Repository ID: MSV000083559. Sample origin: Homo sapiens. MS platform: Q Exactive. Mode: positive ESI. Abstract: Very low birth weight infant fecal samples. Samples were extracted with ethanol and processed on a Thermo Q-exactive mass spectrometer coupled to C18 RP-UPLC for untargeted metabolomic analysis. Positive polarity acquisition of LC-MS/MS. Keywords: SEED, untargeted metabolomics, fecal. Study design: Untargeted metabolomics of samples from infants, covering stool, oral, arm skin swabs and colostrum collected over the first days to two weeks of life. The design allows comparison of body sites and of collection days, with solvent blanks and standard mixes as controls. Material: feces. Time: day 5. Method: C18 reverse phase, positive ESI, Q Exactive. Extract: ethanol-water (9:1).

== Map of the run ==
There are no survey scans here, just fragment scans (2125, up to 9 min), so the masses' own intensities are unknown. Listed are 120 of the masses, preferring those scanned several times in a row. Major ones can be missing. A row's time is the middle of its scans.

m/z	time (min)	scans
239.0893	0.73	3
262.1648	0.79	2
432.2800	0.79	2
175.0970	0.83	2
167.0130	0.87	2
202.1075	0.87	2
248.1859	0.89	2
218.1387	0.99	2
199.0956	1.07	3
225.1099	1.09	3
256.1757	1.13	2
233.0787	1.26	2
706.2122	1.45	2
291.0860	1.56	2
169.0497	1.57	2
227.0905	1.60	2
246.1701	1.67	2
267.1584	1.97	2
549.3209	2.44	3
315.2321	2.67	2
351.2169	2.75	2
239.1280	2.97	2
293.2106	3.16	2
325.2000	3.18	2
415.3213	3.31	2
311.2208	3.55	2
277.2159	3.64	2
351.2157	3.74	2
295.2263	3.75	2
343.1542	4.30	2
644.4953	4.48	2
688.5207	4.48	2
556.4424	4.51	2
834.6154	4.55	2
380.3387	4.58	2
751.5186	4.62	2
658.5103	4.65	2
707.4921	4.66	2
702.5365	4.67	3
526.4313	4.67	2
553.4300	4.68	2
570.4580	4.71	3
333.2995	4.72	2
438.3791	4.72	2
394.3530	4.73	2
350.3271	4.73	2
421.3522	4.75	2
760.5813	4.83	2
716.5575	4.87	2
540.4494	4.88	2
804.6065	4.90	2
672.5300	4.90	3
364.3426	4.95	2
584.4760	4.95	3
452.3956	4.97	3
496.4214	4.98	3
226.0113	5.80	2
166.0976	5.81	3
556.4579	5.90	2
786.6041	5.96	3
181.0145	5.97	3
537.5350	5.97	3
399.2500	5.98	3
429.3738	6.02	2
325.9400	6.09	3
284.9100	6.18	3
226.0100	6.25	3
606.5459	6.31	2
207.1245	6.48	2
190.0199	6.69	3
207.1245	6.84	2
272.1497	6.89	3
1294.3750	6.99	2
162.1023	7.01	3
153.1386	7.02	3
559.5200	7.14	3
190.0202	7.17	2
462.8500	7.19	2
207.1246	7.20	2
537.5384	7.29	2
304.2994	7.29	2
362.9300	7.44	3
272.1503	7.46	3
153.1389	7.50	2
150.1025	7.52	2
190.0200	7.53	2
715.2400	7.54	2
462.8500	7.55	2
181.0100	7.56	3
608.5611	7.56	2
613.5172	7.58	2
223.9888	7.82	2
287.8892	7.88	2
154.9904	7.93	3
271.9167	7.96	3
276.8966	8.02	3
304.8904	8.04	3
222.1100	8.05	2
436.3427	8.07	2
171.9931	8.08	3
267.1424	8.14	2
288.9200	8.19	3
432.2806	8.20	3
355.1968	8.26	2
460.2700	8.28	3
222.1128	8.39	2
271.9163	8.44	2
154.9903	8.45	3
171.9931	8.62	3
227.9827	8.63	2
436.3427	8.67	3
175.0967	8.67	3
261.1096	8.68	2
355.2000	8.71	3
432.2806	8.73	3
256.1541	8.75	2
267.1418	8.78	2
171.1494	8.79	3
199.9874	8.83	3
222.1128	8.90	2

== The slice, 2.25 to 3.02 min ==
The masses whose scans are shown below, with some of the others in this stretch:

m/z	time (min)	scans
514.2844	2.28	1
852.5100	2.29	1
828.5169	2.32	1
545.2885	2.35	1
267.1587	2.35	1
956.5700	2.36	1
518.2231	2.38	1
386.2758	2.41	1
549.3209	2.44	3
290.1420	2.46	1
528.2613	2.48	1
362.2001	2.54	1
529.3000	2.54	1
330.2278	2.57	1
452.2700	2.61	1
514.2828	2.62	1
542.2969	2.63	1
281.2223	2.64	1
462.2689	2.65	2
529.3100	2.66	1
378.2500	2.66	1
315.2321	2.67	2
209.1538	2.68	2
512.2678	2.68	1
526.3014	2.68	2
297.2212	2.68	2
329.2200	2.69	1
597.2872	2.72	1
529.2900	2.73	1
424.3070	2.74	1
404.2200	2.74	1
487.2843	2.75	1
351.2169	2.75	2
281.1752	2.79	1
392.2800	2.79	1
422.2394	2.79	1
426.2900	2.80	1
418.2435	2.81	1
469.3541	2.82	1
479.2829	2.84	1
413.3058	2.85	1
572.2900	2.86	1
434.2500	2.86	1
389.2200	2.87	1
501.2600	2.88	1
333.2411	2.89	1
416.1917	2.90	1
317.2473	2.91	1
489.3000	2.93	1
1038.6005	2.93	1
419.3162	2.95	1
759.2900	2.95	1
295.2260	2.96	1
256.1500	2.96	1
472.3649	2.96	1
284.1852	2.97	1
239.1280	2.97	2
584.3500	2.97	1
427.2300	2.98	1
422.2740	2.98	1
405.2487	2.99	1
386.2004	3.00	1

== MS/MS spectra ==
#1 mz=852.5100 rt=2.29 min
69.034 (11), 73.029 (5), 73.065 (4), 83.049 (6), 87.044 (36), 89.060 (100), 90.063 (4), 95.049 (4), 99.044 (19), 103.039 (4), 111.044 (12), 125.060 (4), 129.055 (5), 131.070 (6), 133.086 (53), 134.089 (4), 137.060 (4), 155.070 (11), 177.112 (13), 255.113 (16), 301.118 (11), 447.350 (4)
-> Fragments with one fitting formula: 89.060 C4H9O2+, 87.044 C4H7O2+. Often a marker: 89.060 (polyethylene glycol unit); isomers are possible. Formula: undetermined. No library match.

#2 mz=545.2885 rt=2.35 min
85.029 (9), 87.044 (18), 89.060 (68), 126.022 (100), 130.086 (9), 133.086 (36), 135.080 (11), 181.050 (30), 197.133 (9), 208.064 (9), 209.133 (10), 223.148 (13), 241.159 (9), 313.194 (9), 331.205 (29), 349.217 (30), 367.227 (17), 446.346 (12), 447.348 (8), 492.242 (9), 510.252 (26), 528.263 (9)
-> Ion C26H45N2O8S+, likely [M+NH4]+ of C26H41NO8S; structure open. (p = 0.95).
Structure candidates for C26H41NO8S [M+NH4]+, most likely first: CC(CCC(=O)NCCS(=O)(=O)O)C1CCC2C3C(=O)CC4CC(O)CC(=O)C4(C)C3CC(O)C12C (in silico) (0.07); CC(CCC(=O)NCCS(=O)(=O)O)C1CCC2C3C(=O)CC4CC(=O)C(O)CC4(C)C3CC(O)C12C (in silico) (0.04); something else (0.89)
Assigned peaks: 85.029 = C4H5O2+; 87.044 = C4H7O2+; 89.060 = C4H9O2+; 126.022 = C2H8NO3S+; 130.086 = C6H12NO2+; 133.086 = C6H13O3+; 135.080 = C9H11O+; 181.050 = C9H9O4+; 197.133 = C15H17+; 208.064 = C7H14NO4S+; 241.159 = C17H21O+; 313.194 = C16H29N2O2S+; 492.242 = C26H38NO6S+ (loss of 2 H2O + NH3); 510.252 = C26H40NO7S+ (loss of H2O + NH3); 528.263 = C26H42NO8S+ (loss of NH3)

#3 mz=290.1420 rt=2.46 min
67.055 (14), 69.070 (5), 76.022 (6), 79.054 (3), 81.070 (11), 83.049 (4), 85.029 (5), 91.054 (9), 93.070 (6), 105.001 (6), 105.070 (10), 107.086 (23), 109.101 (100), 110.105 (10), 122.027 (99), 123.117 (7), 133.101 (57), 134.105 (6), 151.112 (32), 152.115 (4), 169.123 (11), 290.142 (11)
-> Ion C13H24NO4S+, likely [M+H]+ of C13H23NO4S; structure open. (p = 0.95).
Assigned peaks: 67.055 = C5H7+; 69.070 = C5H9+; 76.022 = C2H6NS+; 81.070 = C6H9+; 85.029 = C4H5O2+; 91.054 = C7H7+; 93.070 = C7H9+; 105.001 = C3H5O2S+; 105.070 = C8H9+; 107.086 = C8H11+; 109.101 = C8H13+; 122.027 = C3H8NO2S+; 123.117 = C9H15+; 133.101 = C10H13+; 151.112 = C10H15O+; 169.123 = C10H17O2+; 290.142 = C13H24NO4S+ precursor

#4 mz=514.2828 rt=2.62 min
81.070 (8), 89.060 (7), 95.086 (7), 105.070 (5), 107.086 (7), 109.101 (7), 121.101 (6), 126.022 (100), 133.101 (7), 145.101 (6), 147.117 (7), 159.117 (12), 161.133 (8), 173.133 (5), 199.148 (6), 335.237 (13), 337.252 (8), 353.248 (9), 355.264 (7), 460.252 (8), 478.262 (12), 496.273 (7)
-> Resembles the [M+H-H2O]+ spectrum of taurohyocholic acid (CC(CCC(=O)NCCS(=O)(=O)O)C1CCC2C3C(O)C(O)C4CC(O)CCC4(C)C3CCC12C, m/z 498.2884); the precursor differs by +O. Ion formula C26H44NO7S+. The link is tentative.
Assigned peaks: 81.070 = C6H9+; 95.086 = C7H11+; 105.070 = C8H9+; 109.101 = C8H13+; 121.101 = C9H13+; 126.022 = C2H8NO3S+; 133.101 = C10H13+; 145.101 = C11H13+; 147.117 = C11H15+; 159.117 = C12H15+; 161.133 = C12H17+; 173.133 = C13H17+; 199.148 = C15H19+; 335.237 = C24H31O+; 337.252 = C24H33O+; 353.248 = C24H33O2+; 355.264 = C24H35O2+; 478.262 = C26H40NO5S+ (loss of 2 H2O); 496.273 = C26H42NO6S+ (loss of H2O)

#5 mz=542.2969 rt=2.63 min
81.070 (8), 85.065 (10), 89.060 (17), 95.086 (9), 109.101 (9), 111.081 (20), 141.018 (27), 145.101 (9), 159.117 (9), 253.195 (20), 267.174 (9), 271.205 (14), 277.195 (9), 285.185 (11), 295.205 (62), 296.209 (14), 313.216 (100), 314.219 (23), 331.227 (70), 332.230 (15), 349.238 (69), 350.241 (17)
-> Ion C27H44NO10+, likely [M+NH4]+ of C27H40O10; structure open. (p = 0.92). Class: Steroids and steroid derivatives.
Structure candidates for C27H40O10 [M+NH4]+, most likely first: CC12CC(=O)C3C(CCC4CC(O)CCC43C)C1CCC2C(=O)COC1OC(C(=O)O)C(O)C(O)C1O (0.25); CC12CC(=O)C3C(CCC4CC(OC5OC(C(=O)O)C(O)C(O)C5O)CCC43C)C1CCC2C(=O)CO (0.15); something else (0.60)
Assigned peaks: 81.070 = C6H9+; 85.065 = C5H9O+; 89.060 = C4H9O2+; 95.086 = C7H11+; 109.101 = C8H13+; 111.081 = C7H11O+; 141.018 = C6H5O4+; 145.101 = C11H13+; 159.117 = C12H15+; 253.195 = C19H25+; 267.174 = C19H23O+; 271.205 = C19H27O+; 277.195 = C21H25+; 285.185 = C19H25O2+; 295.205 = C21H27O+; 313.216 = C21H29O2+; 331.227 = C21H31O3+; 349.238 = C21H33O4+

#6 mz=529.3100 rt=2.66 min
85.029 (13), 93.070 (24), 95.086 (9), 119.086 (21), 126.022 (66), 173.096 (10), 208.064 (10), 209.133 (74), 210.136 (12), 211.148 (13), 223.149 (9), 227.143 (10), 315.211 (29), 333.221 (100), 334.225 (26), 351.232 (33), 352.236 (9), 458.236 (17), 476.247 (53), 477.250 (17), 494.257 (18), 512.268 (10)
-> Fragments with one fitting formula: 119.086 C9H11+, 95.086 C7H11+, 93.070 C7H9+, 85.029 C4H5O2+. Candidate ion formulas, none certain: C30H45N2O4S+, score 0.09. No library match.

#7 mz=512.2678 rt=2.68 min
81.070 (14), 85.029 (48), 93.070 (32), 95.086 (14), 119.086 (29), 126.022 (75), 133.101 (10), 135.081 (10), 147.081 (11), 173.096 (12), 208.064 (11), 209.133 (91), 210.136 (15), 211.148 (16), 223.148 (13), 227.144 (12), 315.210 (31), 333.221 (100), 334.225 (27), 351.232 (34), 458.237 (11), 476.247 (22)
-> Ion C26H42NO7S+, likely [M+H]+ of C26H41NO7S; structure open. (p = 0.78).
Assigned peaks: 81.070 = C6H9+; 85.029 = C4H5O2+; 93.070 = C7H9+; 95.086 = C7H11+; 119.086 = C9H11+; 126.022 = C2H8NO3S+; 133.101 = C10H13+; 135.081 = C9H11O+; 147.081 = C10H11O+; 173.096 = C12H13O+; 208.064 = C7H14NO4S+; 209.133 = C16H17+; 211.148 = C16H19+; 223.148 = C17H19+; 227.144 = C16H19O+; 315.210 = C24H27+; 333.221 = C24H29O+; 351.232 = C24H31O2+; 458.237 = C26H36NO4S+ (loss of 3 H2O); 476.247 = C26H38NO5S+ (loss of 2 H2O)

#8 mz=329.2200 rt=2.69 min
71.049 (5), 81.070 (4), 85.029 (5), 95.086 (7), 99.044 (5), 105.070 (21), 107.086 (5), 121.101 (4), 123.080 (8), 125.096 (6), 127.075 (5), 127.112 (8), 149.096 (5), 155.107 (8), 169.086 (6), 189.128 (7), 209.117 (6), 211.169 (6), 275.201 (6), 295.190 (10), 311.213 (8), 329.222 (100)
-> Best ion formula, uncertain: C18H30N2NaO2+. (p = 0.53).
Assigned peaks: 71.049 = C4H7O+; 81.070 = C6H9+; 85.029 = C4H5O2+; 95.086 = C7H11+; 99.044 = C5H7O2+; 105.070 = C8H9+; 107.086 = C8H11+; 121.101 = C9H13+; 123.080 = C8H11O+; 125.096 = C8H13O+; 127.075 = C7H11O2+; 127.112 = C8H15O+; 149.096 = C10H13O+; 155.107 = C9H15O2+; 169.086 = C10H12NNa+•; 189.128 = C13H17O+; 211.169 = C13H23O2+; 275.201 = C18H27O2+ (loss of H3N2Na); 329.222 = C18H30N2NaO2+ precursor

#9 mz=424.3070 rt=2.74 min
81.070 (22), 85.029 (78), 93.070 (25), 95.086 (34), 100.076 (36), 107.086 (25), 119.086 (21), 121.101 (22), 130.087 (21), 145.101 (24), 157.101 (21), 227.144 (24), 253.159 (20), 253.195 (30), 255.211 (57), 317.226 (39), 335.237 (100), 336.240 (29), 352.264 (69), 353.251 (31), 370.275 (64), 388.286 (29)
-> [M+H]+ of CAR 17:3;O, C24H41NO5 (rule-based lipid annotation). Only the carbons, unsaturation and extra oxygens of the chain are known.
Assigned peaks: 81.070 = C6H9+; 85.029 = C4H5O2+; 93.070 = C7H9+; 95.086 = C7H11+; 100.076 = C5H10NO+; 107.086 = C8H11+; 119.086 = C9H11+; 121.101 = C9H13+; 130.087 = C6H12NO2+; 145.101 = C11H13+; 157.101 = C12H13+; 227.144 = C16H19O+; 335.237 = C24H31O+; 352.264 = C24H34NO+; 370.275 = C24H36NO2+ (loss of 3 H2O); 388.286 = C24H38NO3+ (loss of 2 H2O)

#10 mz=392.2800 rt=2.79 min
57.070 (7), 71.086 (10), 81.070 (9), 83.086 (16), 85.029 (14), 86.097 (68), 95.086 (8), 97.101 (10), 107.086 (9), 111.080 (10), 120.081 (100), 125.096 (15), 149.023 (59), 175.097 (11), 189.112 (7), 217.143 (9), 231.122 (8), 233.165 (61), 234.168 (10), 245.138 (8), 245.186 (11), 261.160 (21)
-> Best ion formula, uncertain: C23H38NO4+. (p = 0.58).
Assigned peaks: 57.070 = C4H9+; 71.086 = C5H11+; 81.070 = C6H9+; 83.086 = C6H11+; 85.029 = C4H5O2+; 86.097 = C5H12N+; 95.086 = C7H11+; 97.101 = C7H13+; 107.086 = C8H11+; 111.080 = C7H11O+; 120.081 = C8H10N+; 125.096 = C8H13O+; 149.023 = C8H5O3+; 175.097 = C8H15O4+; 189.112 = C9H17O4+; 217.143 = C11H21O4+

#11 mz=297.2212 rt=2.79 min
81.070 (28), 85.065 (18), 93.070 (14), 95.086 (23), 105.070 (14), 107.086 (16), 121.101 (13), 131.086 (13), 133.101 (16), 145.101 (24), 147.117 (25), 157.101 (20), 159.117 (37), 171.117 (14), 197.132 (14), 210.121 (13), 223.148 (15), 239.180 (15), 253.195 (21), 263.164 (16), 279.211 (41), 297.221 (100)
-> The ion is C21H29O+. (p = 1.00).
Assigned peaks: 81.070 = C6H9+; 85.065 = C5H9O+; 93.070 = C7H9+; 95.086 = C7H11+; 105.070 = C8H9+; 107.086 = C8H11+; 121.101 = C9H13+; 131.086 = C10H11+; 133.101 = C10H13+; 145.101 = C11H13+; 147.117 = C11H15+; 157.101 = C12H13+; 159.117 = C12H15+; 171.117 = C13H15+; 197.132 = C15H17+; 223.148 = C17H19+ (loss of C4H10O); 239.180 = C18H23+ (loss of C3H6O); 253.195 = C19H25+ (loss of C2H4O); 279.211 = C21H27+ (loss of H2O); 297.221 = C21H29O+ precursor

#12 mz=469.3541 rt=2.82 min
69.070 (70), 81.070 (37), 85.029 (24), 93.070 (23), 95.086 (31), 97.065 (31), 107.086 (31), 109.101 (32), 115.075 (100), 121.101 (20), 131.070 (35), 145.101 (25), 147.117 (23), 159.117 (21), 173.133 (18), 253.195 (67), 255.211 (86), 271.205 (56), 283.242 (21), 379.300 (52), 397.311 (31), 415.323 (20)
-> Ion C27H49O6+, likely [M+H]+ of C27H48O6; structure open. (p = 0.95). Class: Steroids and steroid derivatives.
Assigned peaks: 69.070 = C5H9+; 81.070 = C6H9+; 85.029 = C4H5O2+; 93.070 = C7H9+; 95.086 = C7H11+; 97.065 = C6H9O+; 107.086 = C8H11+; 109.101 = C8H13+; 115.075 = C6H11O2+; 121.101 = C9H13+; 131.070 = C6H11O3+; 145.101 = C11H13+; 147.117 = C11H15+; 159.117 = C12H15+; 173.133 = C13H17+; 253.195 = C19H25+; 255.211 = C19H27+; 379.300 = C27H39O+; 397.311 = C27H41O2+; 415.323 = C27H43O3+ (loss of 3 H2O)

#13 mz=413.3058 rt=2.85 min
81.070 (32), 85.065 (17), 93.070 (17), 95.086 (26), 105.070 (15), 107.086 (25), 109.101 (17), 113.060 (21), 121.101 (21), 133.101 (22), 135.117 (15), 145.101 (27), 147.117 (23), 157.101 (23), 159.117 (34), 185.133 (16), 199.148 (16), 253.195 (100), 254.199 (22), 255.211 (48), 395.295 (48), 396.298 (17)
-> The ion is C27H41O3+. (p = 1.00).
Assigned peaks: 81.070 = C6H9+; 85.065 = C5H9O+; 93.070 = C7H9+; 95.086 = C7H11+; 105.070 = C8H9+; 107.086 = C8H11+; 109.101 = C8H13+; 113.060 = C6H9O2+; 121.101 = C9H13+; 133.101 = C10H13+; 135.117 = C10H15+; 145.101 = C11H13+; 147.117 = C11H15+; 157.101 = C12H13+; 159.117 = C12H15+; 185.133 = C14H17+; 199.148 = C15H19+; 253.195 = C19H25+; 255.211 = C19H27+; 395.295 = C27H39O2+ (loss of H2O)

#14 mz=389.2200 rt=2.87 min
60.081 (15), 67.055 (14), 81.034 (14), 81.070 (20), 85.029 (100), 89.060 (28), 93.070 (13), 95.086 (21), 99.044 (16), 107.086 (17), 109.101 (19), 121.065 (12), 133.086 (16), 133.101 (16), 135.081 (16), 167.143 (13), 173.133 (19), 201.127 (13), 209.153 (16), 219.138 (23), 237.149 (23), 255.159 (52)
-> Best ion formula, uncertain: C19H33O8+. A better scan would help confirm this. (p = 0.68).
Assigned peaks: 67.055 = C5H7+; 81.034 = C5H5O+; 81.070 = C6H9+; 85.029 = C4H5O2+; 89.060 = C4H9O2+; 93.070 = C7H9+; 95.086 = C7H11+; 99.044 = C5H7O2+; 107.086 = C8H11+; 109.101 = C8H13+; 121.065 = C8H9O+; 133.086 = C6H13O3+; 133.101 = C10H13+; 135.081 = C9H11O+; 167.143 = C11H19O+; 173.133 = C13H17+; 201.127 = C14H17O+; 209.153 = C13H21O2+; 237.149 = C14H21O3+; 255.159 = C14H23O4+

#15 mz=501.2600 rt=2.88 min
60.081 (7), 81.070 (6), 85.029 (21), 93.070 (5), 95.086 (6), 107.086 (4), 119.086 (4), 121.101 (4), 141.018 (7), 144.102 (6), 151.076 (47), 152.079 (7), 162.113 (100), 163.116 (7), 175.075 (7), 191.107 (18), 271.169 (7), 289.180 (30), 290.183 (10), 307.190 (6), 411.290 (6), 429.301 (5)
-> Fragments with one fitting formula: 95.086 C7H11+, 93.070 C7H9+, 85.029 C4H5O2+, 81.070 C6H9+, 60.081 C3H10N+. Often a marker: 85.029 (the acylcarnitine marker); isomers are possible. Candidate ion formulas, none certain: C27H37N2O7+, score 0.15. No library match.

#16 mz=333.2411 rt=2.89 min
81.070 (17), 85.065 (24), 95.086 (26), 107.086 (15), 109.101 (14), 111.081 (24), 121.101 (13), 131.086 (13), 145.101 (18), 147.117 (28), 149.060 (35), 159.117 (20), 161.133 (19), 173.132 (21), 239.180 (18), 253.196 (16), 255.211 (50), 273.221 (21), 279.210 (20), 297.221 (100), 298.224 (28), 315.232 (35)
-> Ion C21H33O3+, likely [M+H]+ of C21H32O3; structure open. (p = 0.80).
Structure candidates for C21H32O3 [M+H]+, most likely first: 17alpha-hydroxypregnenolone, CC(=O)C1(O)CCC2C3CC=C4CC(O)CCC4(C)C3CCC21C (0.21); CC(=O)C12OC1CC1C3CCC4CC(O)CCC4(C)C3CCC12C (0.08); 5beta-dihydrodeoxycorticosterone, CC12CCC(=O)CC1CCC1C2CCC2(C)C(C(=O)CO)CCC12 (0.06); Alfaxalone, CC(=O)C1CCC2C3CCC4CC(O)CCC4(C)C3C(=O)CC12C (0.05); CC(=O)C1(O)CCC2C3CC=C4CCC(O)CC4(C)C3CCC21C (0.04); something else (0.56)
Assigned peaks: 81.070 = C6H9+; 85.065 = C5H9O+; 95.086 = C7H11+; 107.086 = C8H11+; 109.101 = C8H13+; 111.081 = C7H11O+; 121.101 = C9H13+; 131.086 = C10H11+; 145.101 = C11H13+; 147.117 = C11H15+; 149.060 = C9H9O2+; 159.117 = C12H15+; 161.133 = C12H17+; 173.132 = C13H17+; 239.180 = C18H23+; 253.196 = C19H25+; 255.211 = C19H27+ (loss of C2H6O3); 273.221 = C19H29O+ (loss of C2H4O2); 279.210 = C21H27+ (loss of 3 H2O); 297.221 = C21H29O+ (loss of 2 H2O); 315.232 = C21H31O2+ (loss of H2O)

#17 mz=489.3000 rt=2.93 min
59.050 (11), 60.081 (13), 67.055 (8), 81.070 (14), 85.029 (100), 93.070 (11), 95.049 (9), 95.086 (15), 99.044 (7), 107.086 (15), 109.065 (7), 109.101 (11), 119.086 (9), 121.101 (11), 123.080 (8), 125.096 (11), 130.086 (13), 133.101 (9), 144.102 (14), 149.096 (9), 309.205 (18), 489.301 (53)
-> Fragments with one fitting formula: 133.101 C10H13+, 121.101 C9H13+, 119.086 C9H11+, 109.101 C8H13+, 107.086 C8H11+, 95.086 C7H11+, 93.070 C7H9+, 85.029 C4H5O2+, 81.070 C6H9+, 67.055 C5H7+, 60.081 C3H10N+, 59.050 C3H7O+. Often a marker: 85.029 (the acylcarnitine marker); isomers are possible. Candidate ion formulas, none certain: C24H45N2O6S+, score 0.17. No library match.

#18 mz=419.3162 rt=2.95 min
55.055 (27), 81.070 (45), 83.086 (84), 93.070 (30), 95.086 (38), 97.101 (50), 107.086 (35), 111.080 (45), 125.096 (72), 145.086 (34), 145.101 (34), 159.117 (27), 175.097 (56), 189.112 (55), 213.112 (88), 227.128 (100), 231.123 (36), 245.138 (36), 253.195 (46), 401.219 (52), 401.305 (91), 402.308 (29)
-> The ion is C26H43O4+. (p = 0.99).
Assigned peaks: 55.055 = C4H7+; 81.070 = C6H9+; 83.086 = C6H11+; 93.070 = C7H9+; 95.086 = C7H11+; 97.101 = C7H13+; 107.086 = C8H11+; 111.080 = C7H11O+; 125.096 = C8H13O+; 145.086 = C7H13O3+; 145.101 = C11H13+; 159.117 = C12H15+; 175.097 = C8H15O4+; 189.112 = C9H17O4+; 213.112 = C11H17O4+; 227.128 = C12H19O4+; 401.305 = C26H41O3+ (loss of H2O)

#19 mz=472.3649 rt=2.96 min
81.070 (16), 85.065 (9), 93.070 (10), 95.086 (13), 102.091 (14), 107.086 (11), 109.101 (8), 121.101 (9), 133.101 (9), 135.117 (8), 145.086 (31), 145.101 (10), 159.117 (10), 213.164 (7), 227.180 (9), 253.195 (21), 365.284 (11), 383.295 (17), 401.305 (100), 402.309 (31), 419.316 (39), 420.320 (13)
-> Ion C26H50NO6+, likely [M+NH4]+ of C26H46O6; structure open. (p = 0.88).
Structure candidates for C26H46O6 [M+NH4]+, most likely first: 27-Norcholestanehexol, CC(CCC(O)C(O)CO)C1CCC2C3C(O)CC4CC(O)CCC4(C)C3CC(O)C12C (0.44); something else (0.56)
Assigned peaks: 81.070 = C6H9+; 85.065 = C5H9O+; 93.070 = C7H9+; 95.086 = C7H11+; 107.086 = C8H11+; 109.101 = C8H13+; 121.101 = C9H13+; 133.101 = C10H13+; 135.117 = C10H15+; 145.086 = C7H13O3+; 145.101 = C11H13+; 159.117 = C12H15+; 213.164 = C16H21+; 227.180 = C17H23+; 253.195 = C19H25+; 383.295 = C26H39O2+; 401.305 = C26H41O3+; 419.316 = C26H43O4+ (loss of 2 H2O + NH3)

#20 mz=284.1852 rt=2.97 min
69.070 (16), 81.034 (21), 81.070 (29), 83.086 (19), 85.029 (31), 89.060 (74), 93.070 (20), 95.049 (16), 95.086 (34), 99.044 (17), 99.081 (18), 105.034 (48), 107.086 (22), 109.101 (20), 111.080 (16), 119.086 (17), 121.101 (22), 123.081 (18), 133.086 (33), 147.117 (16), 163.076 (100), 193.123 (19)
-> Ion C15H26NO4+, likely [M+NH4]+ of C15H22O4; structure open. A better scan would help confirm this. (p = 0.83).
Assigned peaks: 69.070 = C5H9+; 81.034 = C5H5O+; 81.070 = C6H9+; 83.086 = C6H11+; 85.029 = C4H5O2+; 93.070 = C7H9+; 95.049 = C6H7O+; 95.086 = C7H11+; 99.044 = C5H7O2+; 99.081 = C6H11O+; 105.034 = C7H5O+; 107.086 = C8H11+; 109.101 = C8H13+; 111.080 = C7H11O+; 119.086 = C9H11+; 121.101 = C9H13+; 123.081 = C8H11O+; 147.117 = C11H15+; 193.123 = C12H17O2+ (loss of C3H9NO2)

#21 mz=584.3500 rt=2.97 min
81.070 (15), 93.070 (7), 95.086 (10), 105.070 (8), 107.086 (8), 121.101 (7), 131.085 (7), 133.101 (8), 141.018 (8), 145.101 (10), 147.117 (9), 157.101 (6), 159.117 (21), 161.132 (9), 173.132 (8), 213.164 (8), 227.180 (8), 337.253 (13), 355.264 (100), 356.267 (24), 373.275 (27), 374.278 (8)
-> Fragments with one fitting formula: 173.132 C13H17+, 161.132 C12H17+, 159.117 C12H15+, 157.101 C12H13+, 147.117 C11H15+, 145.101 C11H13+, 133.101 C10H13+, 131.085 C10H11+, 121.101 C9H13+, 107.086 C8H11+, 105.070 C8H9+, 95.086 C7H11+, 93.070 C7H9+, 81.070 C6H9+. Formula: undetermined. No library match.

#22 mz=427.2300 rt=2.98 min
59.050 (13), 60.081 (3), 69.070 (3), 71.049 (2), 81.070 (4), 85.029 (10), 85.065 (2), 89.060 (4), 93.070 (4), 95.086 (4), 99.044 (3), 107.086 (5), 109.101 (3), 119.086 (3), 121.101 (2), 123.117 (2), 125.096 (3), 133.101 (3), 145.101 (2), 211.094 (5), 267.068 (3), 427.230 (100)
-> Ion C20H36NaO8+, likely [M+Na]+ of C20H36O8; structure open. (p = 0.91).
Assigned peaks: 59.050 = C3H7O+; 69.070 = C5H9+; 71.049 = C4H7O+; 81.070 = C6H9+; 85.029 = C4H5O2+; 85.065 = C5H9O+; 89.060 = C4H9O2+; 93.070 = C7H9+; 95.086 = C7H11+; 99.044 = C5H7O2+; 107.086 = C8H11+; 109.101 = C8H13+; 119.086 = C9H11+; 121.101 = C9H13+; 123.117 = C9H15+; 125.096 = C8H13O+; 133.101 = C10H13+; 145.101 = C11H13+; 211.094 = C9H16NaO4+; 427.230 = C20H36NaO8+ precursor

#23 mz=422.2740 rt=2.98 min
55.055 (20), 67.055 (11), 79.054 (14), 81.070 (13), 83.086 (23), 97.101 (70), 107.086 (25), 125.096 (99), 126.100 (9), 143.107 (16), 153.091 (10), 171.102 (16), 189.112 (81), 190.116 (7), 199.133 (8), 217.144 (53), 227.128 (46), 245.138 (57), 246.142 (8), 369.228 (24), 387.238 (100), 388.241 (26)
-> Elutes with scan 22, and the two masses fit one molecule, C20H36O8, as [M+Na]+ there and [M+NH4]+ here. That would make the ion C20H40NO8+.
Assigned peaks: 55.055 = C4H7+; 67.055 = C5H7+; 79.054 = C6H7+; 81.070 = C6H9+; 83.086 = C6H11+; 97.101 = C7H13+; 107.086 = C8H11+; 125.096 = C8H13O+; 143.107 = C8H15O2+; 153.091 = C9H13O2+; 171.102 = C9H15O3+; 189.112 = C9H17O4+; 199.133 = C11H19O3+; 217.144 = C11H21O4+; 227.128 = C12H19O4+; 245.138 = C12H21O5+; 369.228 = C20H33O6+ (loss of 2 H2O + NH3); 387.238 = C20H35O7+ (loss of H2O + NH3)

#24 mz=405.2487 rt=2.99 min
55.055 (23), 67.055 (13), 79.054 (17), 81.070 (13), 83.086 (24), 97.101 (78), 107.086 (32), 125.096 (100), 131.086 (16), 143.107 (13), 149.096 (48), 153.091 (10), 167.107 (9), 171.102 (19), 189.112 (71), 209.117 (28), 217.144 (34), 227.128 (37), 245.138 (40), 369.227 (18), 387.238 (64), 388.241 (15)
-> Comes out with scan 22, and together they fit one molecule, C20H36O8, as [M+Na]+ there and [M+H]+ here. That would make the ion C20H37O8+.
Assigned peaks: 55.055 = C4H7+; 67.055 = C5H7+; 79.054 = C6H7+; 81.070 = C6H9+; 83.086 = C6H11+; 97.101 = C7H13+; 107.086 = C8H11+; 125.096 = C8H13O+; 131.086 = C10H11+; 143.107 = C8H15O2+; 149.096 = C10H13O+; 153.091 = C9H13O2+; 167.107 = C10H15O2+; 171.102 = C9H15O3+; 189.112 = C9H17O4+; 209.117 = C12H17O3+; 217.144 = C11H21O4+; 227.128 = C12H19O4+; 245.138 = C12H21O5+; 369.227 = C20H33O6+ (loss of 2 H2O); 387.238 = C20H35O7+ (loss of H2O)

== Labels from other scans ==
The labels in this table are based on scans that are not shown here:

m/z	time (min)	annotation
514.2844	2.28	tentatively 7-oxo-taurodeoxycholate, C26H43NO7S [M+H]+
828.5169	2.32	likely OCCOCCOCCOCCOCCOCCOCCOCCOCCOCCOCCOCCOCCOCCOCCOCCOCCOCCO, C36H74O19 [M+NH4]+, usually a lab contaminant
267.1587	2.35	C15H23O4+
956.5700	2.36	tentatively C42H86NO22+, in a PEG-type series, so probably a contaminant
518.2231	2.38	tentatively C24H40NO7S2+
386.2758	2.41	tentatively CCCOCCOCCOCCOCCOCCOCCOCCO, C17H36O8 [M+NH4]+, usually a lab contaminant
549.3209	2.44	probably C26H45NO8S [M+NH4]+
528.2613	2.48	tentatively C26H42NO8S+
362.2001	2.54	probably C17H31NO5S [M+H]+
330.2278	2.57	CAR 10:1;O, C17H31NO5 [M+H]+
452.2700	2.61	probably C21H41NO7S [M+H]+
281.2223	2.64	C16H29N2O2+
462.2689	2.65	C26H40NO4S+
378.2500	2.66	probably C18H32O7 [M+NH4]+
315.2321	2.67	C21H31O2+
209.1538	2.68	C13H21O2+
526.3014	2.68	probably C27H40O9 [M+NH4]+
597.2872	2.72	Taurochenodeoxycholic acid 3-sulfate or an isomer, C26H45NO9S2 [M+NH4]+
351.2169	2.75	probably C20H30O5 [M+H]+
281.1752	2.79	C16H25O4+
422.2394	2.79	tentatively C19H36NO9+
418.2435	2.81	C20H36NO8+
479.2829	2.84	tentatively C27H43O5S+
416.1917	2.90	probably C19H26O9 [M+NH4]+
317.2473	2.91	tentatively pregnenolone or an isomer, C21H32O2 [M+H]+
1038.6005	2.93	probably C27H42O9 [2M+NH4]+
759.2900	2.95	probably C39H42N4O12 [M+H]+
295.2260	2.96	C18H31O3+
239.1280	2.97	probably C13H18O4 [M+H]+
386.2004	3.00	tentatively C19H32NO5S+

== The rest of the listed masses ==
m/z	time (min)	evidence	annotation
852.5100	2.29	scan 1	unknown
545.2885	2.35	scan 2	probably C26H41NO8S [M+NH4]+
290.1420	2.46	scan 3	probably C13H23NO4S [M+H]+
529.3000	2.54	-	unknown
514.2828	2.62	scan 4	C26H44NO7S+
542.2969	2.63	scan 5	probably C27H40O10 [M+NH4]+
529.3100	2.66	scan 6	unknown
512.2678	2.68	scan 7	probably C26H41NO7S [M+H]+
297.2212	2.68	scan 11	C21H29O+
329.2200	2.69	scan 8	tentatively C18H30N2NaO2+
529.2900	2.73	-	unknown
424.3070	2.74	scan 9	CAR 17:3;O, C24H41NO5 [M+H]+
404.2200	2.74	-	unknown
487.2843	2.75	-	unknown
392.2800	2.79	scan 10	tentatively C23H38NO4+
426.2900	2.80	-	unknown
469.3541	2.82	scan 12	probably C27H48O6 [M+H]+
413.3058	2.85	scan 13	C27H41O3+
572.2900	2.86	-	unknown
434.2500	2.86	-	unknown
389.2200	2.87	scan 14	tentatively C19H33O8+
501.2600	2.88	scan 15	unknown
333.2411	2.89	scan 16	probably C21H32O3 [M+H]+
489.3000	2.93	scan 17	unknown
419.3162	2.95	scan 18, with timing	probably [M+H-2H2O]+ of the molecule that gives 472.3649 (C26H46O6)
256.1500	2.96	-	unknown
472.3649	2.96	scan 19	probably C26H46O6 [M+NH4]+
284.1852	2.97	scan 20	probably C15H22O4 [M+NH4]+
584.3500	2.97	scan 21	unknown
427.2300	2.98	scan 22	probably C20H36O8 [M+Na]+
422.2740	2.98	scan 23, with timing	probably [M+NH4]+ of the molecule that gives 427.2300 (C20H36O8)
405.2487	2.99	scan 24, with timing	probably [M+H]+ of the molecule that gives 427.2300 (C20H36O8)

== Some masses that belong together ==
- At 2.96 min, 2 masses probably come from one molecule, C26H46O6: 472.3649 [M+NH4]+ and 419.3162 [M+H-2H2O]+.
- At 2.98 min, 3 masses probably come from one molecule, C20H36O8: 427.2300 [M+Na]+, 405.2487 [M+H]+ and 422.2740 [M+NH4]+.